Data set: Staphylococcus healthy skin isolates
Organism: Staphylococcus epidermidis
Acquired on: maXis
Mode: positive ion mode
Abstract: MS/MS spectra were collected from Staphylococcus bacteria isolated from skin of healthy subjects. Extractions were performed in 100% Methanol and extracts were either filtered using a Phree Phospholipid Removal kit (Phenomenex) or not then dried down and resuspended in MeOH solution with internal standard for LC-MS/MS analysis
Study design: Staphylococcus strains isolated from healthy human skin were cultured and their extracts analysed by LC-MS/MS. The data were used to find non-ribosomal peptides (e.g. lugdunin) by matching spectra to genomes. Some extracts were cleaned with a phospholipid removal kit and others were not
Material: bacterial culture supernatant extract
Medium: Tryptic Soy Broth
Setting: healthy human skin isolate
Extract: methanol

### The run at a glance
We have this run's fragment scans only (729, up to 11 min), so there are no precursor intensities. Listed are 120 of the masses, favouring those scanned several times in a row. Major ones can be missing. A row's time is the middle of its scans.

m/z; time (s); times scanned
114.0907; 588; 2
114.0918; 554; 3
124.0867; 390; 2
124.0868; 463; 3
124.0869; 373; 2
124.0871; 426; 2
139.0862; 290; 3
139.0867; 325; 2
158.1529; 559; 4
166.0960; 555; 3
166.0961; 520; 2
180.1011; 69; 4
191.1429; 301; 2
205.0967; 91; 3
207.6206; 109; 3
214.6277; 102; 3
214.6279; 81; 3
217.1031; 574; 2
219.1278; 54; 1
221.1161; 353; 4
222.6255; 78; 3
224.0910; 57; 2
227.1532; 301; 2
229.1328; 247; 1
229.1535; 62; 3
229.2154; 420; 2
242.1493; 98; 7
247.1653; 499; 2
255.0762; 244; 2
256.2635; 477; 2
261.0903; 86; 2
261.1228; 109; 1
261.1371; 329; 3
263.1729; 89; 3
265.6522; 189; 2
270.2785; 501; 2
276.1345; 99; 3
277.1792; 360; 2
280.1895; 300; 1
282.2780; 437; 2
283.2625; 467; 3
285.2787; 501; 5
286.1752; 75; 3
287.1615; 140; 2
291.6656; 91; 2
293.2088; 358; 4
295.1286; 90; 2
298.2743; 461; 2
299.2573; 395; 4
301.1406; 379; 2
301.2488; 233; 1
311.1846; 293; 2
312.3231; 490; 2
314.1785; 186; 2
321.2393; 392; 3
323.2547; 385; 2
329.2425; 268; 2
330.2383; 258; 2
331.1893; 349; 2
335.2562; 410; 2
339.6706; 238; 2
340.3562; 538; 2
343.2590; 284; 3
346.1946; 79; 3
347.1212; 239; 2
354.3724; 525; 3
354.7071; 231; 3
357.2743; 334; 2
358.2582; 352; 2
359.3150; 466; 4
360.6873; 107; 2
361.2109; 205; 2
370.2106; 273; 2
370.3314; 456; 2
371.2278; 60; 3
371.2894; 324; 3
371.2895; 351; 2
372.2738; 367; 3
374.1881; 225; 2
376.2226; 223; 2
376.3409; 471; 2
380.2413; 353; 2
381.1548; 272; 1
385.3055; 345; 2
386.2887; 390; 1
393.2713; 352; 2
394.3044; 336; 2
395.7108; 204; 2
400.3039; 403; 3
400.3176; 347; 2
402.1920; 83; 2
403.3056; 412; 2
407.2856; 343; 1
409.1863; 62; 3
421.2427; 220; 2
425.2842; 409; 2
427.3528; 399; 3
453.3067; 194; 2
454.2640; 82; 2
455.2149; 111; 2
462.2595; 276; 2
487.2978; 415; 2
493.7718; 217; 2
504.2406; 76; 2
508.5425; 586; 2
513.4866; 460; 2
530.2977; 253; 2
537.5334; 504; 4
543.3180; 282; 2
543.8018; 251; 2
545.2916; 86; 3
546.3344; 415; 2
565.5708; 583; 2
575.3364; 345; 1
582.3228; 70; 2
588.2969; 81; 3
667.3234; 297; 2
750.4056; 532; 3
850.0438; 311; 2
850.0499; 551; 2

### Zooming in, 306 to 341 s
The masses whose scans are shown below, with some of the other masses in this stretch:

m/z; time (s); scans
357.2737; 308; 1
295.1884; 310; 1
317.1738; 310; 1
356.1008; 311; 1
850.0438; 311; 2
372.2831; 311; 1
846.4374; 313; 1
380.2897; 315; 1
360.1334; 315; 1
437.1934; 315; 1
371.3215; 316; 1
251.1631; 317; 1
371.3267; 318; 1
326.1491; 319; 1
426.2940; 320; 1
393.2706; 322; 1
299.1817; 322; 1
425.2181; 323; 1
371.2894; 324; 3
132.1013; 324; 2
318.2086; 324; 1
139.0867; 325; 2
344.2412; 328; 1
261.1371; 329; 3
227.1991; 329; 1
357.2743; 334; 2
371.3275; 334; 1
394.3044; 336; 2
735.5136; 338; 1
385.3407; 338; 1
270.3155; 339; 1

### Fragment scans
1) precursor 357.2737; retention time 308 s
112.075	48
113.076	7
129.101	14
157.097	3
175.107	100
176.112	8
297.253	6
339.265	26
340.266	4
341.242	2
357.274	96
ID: C19H37N2O4+; most likely C19H36N2O4 as [M+H]+. No structure assigned. (p = 0.98).
Possible structures for C19H36N2O4 [M+H]+ (probability):
  9% CCCCCCCCCCCC(=O)NC(CCCNC(C)=O)C(=O)O (in silico)
  9% CCCCCCCCCCCC(=O)NCCCC(NC(C)=O)C(=O)O (in silico)
  82% something else
Peak formulas, by exact mass:
  112.075: C6H10NO+
  129.101: C6H13N2O+
  175.107: C7H15N2O3+
  297.253: C17H33N2O2+
  339.265: C19H35N2O3+
  357.274: precursor

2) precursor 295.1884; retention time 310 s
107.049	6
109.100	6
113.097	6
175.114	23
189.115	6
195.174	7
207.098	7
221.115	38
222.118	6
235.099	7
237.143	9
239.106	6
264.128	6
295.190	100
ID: Ion formula C17H27O4+; adduct and structure open. A better scan would help confirm this. (p = 0.92).
Peak formulas, by exact mass:
  107.049: C7H7O+
  109.100: C8H13+
  113.097: C7H13O+
  175.114: C12H15O+
  195.174: C13H23O+
  221.115: C13H17O3+
  295.190: precursor

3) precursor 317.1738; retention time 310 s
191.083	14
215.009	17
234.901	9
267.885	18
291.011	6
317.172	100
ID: Tentative composition C17H26NaO4+. This ion alone may not settle the call.

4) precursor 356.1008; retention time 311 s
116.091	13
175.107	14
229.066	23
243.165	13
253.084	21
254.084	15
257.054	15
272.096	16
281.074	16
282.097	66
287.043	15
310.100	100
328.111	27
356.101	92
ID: C21H14N3O3+; most likely C21H13N3O3 as [M+H]+. No structure assigned. A better scan would help confirm this. (p = 0.91).
Possible structures for C21H13N3O3 [M+H]+ (probability):
  38% Pityriacitrin B, O=C(O)c1cc2c([nH]c3ccccc32)c(C(=O)c2c[nH]c3ccccc23)n1
  9% O=C(O)c1cc2c([nH]c3ccccc32)c(=O)c(-c2c[nH]c3ccccc23)n1
  53% something else
Peak formulas, by exact mass:
  229.066: C17H9O+
  310.100: C20H12N3O+
  328.111: C20H14N3O2+
  356.101: precursor

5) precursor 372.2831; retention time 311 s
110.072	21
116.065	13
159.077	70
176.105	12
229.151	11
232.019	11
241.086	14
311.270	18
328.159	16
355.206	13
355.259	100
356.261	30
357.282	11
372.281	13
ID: C19H38N3O4+; most likely C19H37N3O4 as [M+H]+. No structure assigned. A better scan would help confirm this. (p = 0.77).
Peak formulas, by exact mass:
  159.077: C6H11N2O3+
  176.105: C11H14NO+
  311.270: C18H35N2O2+
  355.259: C19H35N2O4+
  372.281: precursor

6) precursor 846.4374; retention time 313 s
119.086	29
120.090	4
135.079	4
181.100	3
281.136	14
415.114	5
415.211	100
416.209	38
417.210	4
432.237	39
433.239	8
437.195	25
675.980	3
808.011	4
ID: Tentative composition C48H64NO12+. This ion alone may not settle the call. (p = 0.73).
Peak formulas, by exact mass:
  119.086: C9H11+
  135.079: C9H11O+
  281.136: C15H21O5+
  415.211: C24H31O6+
  432.237: C24H34NO6+
  437.195: C26H29O6+

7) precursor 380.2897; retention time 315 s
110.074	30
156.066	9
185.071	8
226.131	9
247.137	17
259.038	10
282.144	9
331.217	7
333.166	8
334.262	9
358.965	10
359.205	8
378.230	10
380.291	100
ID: Tentative composition C21H38N3O3+. A better scan would help confirm this.

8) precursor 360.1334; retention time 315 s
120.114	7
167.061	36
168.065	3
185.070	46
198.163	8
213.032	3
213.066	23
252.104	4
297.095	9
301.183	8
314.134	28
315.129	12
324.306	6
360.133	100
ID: [M+H]+ of C21H17N3O3; best candidate, uncertain: O=C(NC(Cc1ccccc1)C(=O)O)c1nccc2c1[nH]c1ccccc12. (p = 0.70).
Possible structures for C21H17N3O3 [M+H]+ (probability):
  70% O=C(NC(Cc1ccccc1)C(=O)O)c1nccc2c1[nH]c1ccccc12
  6% O=C(NC(Cc1ccccc1)C(=O)O)c1cc2c(cn1)[nH]c1ccccc12
  24% something else
Peak formulas, by exact mass:
  167.061: C11H7N2+
  185.070: C11H9N2O+
  213.066: C12H9N2O2+
  252.104: C16H14NO2+
  360.133: precursor

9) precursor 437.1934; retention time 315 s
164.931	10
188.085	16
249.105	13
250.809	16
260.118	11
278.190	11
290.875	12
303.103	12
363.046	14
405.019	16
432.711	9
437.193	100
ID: Tentative composition C24H30NaO6+. This ion alone may not settle the call.

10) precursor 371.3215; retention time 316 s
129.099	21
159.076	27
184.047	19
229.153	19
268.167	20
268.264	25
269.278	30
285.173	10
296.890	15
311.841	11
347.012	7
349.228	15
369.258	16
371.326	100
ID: Tentative composition C21H43N2O3+. A better scan would help confirm this.

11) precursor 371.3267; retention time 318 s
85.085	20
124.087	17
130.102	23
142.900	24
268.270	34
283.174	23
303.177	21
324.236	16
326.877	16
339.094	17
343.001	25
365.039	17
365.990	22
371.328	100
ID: Tentative composition C21H43N2O3+. A better scan would help confirm this.

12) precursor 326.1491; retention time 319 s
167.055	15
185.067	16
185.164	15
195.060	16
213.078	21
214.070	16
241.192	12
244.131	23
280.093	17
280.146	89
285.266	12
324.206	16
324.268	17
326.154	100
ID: Tentative composition C18H20N3O3+.

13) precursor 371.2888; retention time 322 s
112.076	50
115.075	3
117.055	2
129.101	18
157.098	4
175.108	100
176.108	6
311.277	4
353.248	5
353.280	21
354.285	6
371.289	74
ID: C20H39N2O4+; most likely C20H38N2O4 as [M+H]+. No structure assigned. (p = 0.92).
Possible structures for C20H38N2O4 [M+H]+ (probability):
  5% CCCCCCCCCCCCC(=O)NC(CCCNC(C)=O)C(=O)O (in silico)
  5% CCCCCCCCCCCCC(=O)NCCCC(NC(C)=O)C(=O)O (in silico)
  3% 2-acetamido-6-(dodecanoylamino)hexanoic acid, CCCCCCCCCCCC(=O)NCCCCC(NC(C)=O)C(=O)O
  87% something else
Peak formulas, by exact mass:
  112.076: C6H10NO+
  129.101: C6H13N2O+
  175.108: C7H15N2O3+
  176.108: C11H14NO+
  353.280: C20H37N2O3+
  371.289: precursor

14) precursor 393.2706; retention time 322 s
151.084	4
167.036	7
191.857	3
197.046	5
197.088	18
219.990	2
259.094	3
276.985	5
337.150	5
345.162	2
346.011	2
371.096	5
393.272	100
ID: Appears at about the same time as scan 13, and together they fit one molecule, C20H38N2O4, as [M+H]+ there and [M+Na]+ here. So this ion is probably C20H38N2NaO4+.

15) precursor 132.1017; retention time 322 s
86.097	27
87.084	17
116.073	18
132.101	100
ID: C6H14NO2+; most likely C6H13NO2 as [M+H]+. No structure assigned.

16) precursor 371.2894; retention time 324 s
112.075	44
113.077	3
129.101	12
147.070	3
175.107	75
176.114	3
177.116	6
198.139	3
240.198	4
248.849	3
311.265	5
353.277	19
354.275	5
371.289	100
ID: C20H39N2O4+; most likely C20H38N2O4 as [M+H]+. No structure assigned. (p = 0.95).
Possible structures for C20H38N2O4 [M+H]+ (probability):
  15% CCCCCCCCCCCCC(=O)NC(CCCNC(C)=O)C(=O)O (in silico)
  7% CCCCCCCCCCCCC(=O)NCCCC(NC(C)=O)C(=O)O (in silico)
  78% something else
Peak formulas, by exact mass:
  112.075: C6H10NO+
  129.101: C6H13N2O+
  175.107: C7H15N2O3+
  240.198: C14H26NO2+
  353.277: C20H37N2O3+
  371.289: precursor

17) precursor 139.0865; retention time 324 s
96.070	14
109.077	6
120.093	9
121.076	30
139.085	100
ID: C7H11N2O+; most likely C7H10N2O as [M+H]+. No structure assigned. (p = 0.90).
Possible structures for C7H10N2O [M+H]+ (probability):
  35% 2-methyl-4,5,6,6a-tetrahydrocyclopenta[d]imidazol-5-ol, CC1=NC2CC(O)CC2=N1
  9% 1-(3-methyl-1,2-dihydropyrazin-6-yl)ethanone, CC(=O)C1=CN=C(C)CN1
  5% 3-(2-methyl-1H-imidazol-5-yl)prop-2-en-1-ol, Cc1ncc(C=CCO)[nH]1
  3% [2-(methylamino)-3-pyridinyl]methanol, CNc1ncccc1CO
  48% something else
Peak formulas, by exact mass:
  109.077: C6H9N2+
  121.076: C7H9N2+
  139.085: precursor

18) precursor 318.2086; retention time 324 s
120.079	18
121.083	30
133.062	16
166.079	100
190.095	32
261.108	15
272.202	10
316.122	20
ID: Ion formula C19H28NO3+; adduct and structure open. A better scan would help confirm this. (p = 0.96).
Peak formulas, by exact mass:
  272.202: C18H26NO+

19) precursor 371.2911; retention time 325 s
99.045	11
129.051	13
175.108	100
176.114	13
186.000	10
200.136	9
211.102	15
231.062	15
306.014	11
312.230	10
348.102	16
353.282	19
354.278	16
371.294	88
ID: C20H39N2O4+; most likely C20H38N2O4 as [M+H]+. No structure assigned. A better scan would help confirm this. (p = 0.92).
Possible structures for C20H38N2O4 [M+H]+ (probability):
  14% CCCCCCCCCCCCC(=O)NC(CCCNC(C)=O)C(=O)O (in silico)
  6% CCCCCCCCCCCCC(=O)NCCCC(NC(C)=O)C(=O)O (in silico)
  80% something else
Peak formulas, by exact mass:
  99.045: C5H7O2+
  175.108: C7H15N2O3+
  353.282: C20H37N2O3+

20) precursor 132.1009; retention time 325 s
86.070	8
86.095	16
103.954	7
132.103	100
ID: C6H14NO2+; most likely C6H13NO2 as [M+H]+. No structure assigned. (p = 0.87). Class: Carboxylic acids and derivatives.
Possible structures for C6H13NO2 [M+H]+ (probability):
  27% Isoleucine, CCC(C)C(N)C(=O)O
  5% Leucine, CC(C)CC(N)C(=O)O
  68% something else
Peak formulas, by exact mass:
  86.095: C5H12N+
  132.103: precursor

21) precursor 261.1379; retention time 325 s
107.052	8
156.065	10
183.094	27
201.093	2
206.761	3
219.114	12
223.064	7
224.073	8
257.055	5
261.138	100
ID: Ranked ion formulas (unconfirmed): C10H21N4O2S+, score 0.11.

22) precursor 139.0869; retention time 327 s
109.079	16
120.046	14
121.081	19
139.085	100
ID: Tentative composition C7H11N2O+. A better scan would help confirm this.

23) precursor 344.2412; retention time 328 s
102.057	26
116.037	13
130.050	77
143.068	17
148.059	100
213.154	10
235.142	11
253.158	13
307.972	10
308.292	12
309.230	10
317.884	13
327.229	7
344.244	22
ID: C18H34NO5+; most likely C18H33NO5 as [M+H]+. No structure assigned. (p = 0.77). Class: Carboxylic acids and derivatives. A better scan would help confirm this.
Peak formulas, by exact mass:
  130.050: C5H8NO3+
  148.059: C5H10NO4+
  344.244: precursor

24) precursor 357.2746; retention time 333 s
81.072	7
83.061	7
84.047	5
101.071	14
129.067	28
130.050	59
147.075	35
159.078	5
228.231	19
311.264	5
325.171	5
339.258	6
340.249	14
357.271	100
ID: [M+H]+ of C19H36N2O4; a weak lead is Gln-C14:0, CCCCCCCCCCCCCC(=O)NC(CCC(N)=O)C(=O)O or something close to it. (p = 0.59).
Peak formulas, by exact mass:
  83.061: C4H7N2+
  101.071: C4H9N2O+
  129.067: C5H9N2O2+
  130.050: C5H8NO3+
  147.075: C5H11N2O3+
  159.078: C6H11N2O3+
  228.231: C14H30NO+
  340.249: C19H34NO4+
  357.271: precursor

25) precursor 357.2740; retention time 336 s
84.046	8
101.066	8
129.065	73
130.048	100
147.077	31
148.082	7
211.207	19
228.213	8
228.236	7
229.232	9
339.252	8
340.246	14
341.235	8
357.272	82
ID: C19H37N2O4+; most likely C19H36N2O4 as [M+H]+. No structure assigned. A better scan would help confirm this. (p = 0.82).
Possible structures for C19H36N2O4 [M+H]+ (probability):
  29% Gln-C14:0, CCCCCCCCCCCCCC(=O)NC(CCC(N)=O)C(=O)O
  71% something else
Peak formulas, by exact mass:
  129.065: C5H9N2O2+
  130.048: C5H8NO3+
  147.077: C5H11N2O3+
  211.207: C14H27O+
  340.246: C19H34NO4+
  357.272: precursor

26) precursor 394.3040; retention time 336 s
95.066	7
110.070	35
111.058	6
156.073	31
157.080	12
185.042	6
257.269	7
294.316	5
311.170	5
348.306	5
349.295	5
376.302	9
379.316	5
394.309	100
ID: C22H40N3O3+; most likely C22H39N3O3 as [M+H]+. No structure assigned.

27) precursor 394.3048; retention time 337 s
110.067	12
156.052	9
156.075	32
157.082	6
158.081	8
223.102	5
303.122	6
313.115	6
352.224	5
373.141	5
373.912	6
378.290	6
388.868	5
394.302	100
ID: C22H40N3O3+; most likely C22H39N3O3 as [M+H]+. No structure assigned.

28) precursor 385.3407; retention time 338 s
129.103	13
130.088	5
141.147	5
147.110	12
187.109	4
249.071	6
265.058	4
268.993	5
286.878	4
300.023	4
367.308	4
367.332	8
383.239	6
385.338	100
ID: Ion formula C22H45N2O3+; adduct and structure open. A better scan would help confirm this.

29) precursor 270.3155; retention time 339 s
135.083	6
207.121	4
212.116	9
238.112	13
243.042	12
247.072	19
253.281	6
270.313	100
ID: Tentative composition C18H40N+.

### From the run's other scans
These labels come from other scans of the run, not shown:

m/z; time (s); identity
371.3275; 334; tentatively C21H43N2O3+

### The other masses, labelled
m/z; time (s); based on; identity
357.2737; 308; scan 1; probably C19H36N2O4 [M+H]+
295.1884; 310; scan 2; probably C17H27O4+
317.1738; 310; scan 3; tentatively C17H26NaO4+
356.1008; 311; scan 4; probably C21H13N3O3 [M+H]+
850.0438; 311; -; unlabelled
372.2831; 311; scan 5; probably C19H37N3O4 [M+H]+
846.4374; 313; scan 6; tentatively C48H64NO12+
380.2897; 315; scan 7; tentatively C21H38N3O3+
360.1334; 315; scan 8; tentatively O=C(NC(Cc1ccccc1)C(=O)O)c1nccc2c1[nH]c1ccccc12, C21H17N3O3 [M+H]+
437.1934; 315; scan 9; tentatively C24H30NaO6+
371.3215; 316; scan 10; tentatively C21H43N2O3+
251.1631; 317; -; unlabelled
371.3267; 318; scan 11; tentatively C21H43N2O3+
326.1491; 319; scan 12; tentatively C18H20N3O3+
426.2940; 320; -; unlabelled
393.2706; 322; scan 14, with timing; probably [M+Na]+ of the molecule that gives 371.2894 (C20H38N2O4)
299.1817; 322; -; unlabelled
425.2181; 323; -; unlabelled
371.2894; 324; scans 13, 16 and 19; probably C20H38N2O4 [M+H]+
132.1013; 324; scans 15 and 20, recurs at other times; probably C6H13NO2 [M+H]+ (perhaps background, or a peak's tail)
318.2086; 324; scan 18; probably C19H28NO3+
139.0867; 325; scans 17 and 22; probably C7H10N2O [M+H]+
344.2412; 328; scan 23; probably C18H33NO5 [M+H]+
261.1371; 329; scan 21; unlabelled
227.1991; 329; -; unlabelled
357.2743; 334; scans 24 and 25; tentatively Gln-C14:0 or an isomer, C19H36N2O4 [M+H]+
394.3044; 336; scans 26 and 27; probably C22H39N3O3 [M+H]+
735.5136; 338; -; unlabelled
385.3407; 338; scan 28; probably C22H45N2O3+
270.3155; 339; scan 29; tentatively C18H40N+

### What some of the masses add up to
- At 324 s, 2 masses probably come from one molecule, C20H38N2O4: 371.2894 [M+H]+ and 393.2706 [M+Na]+.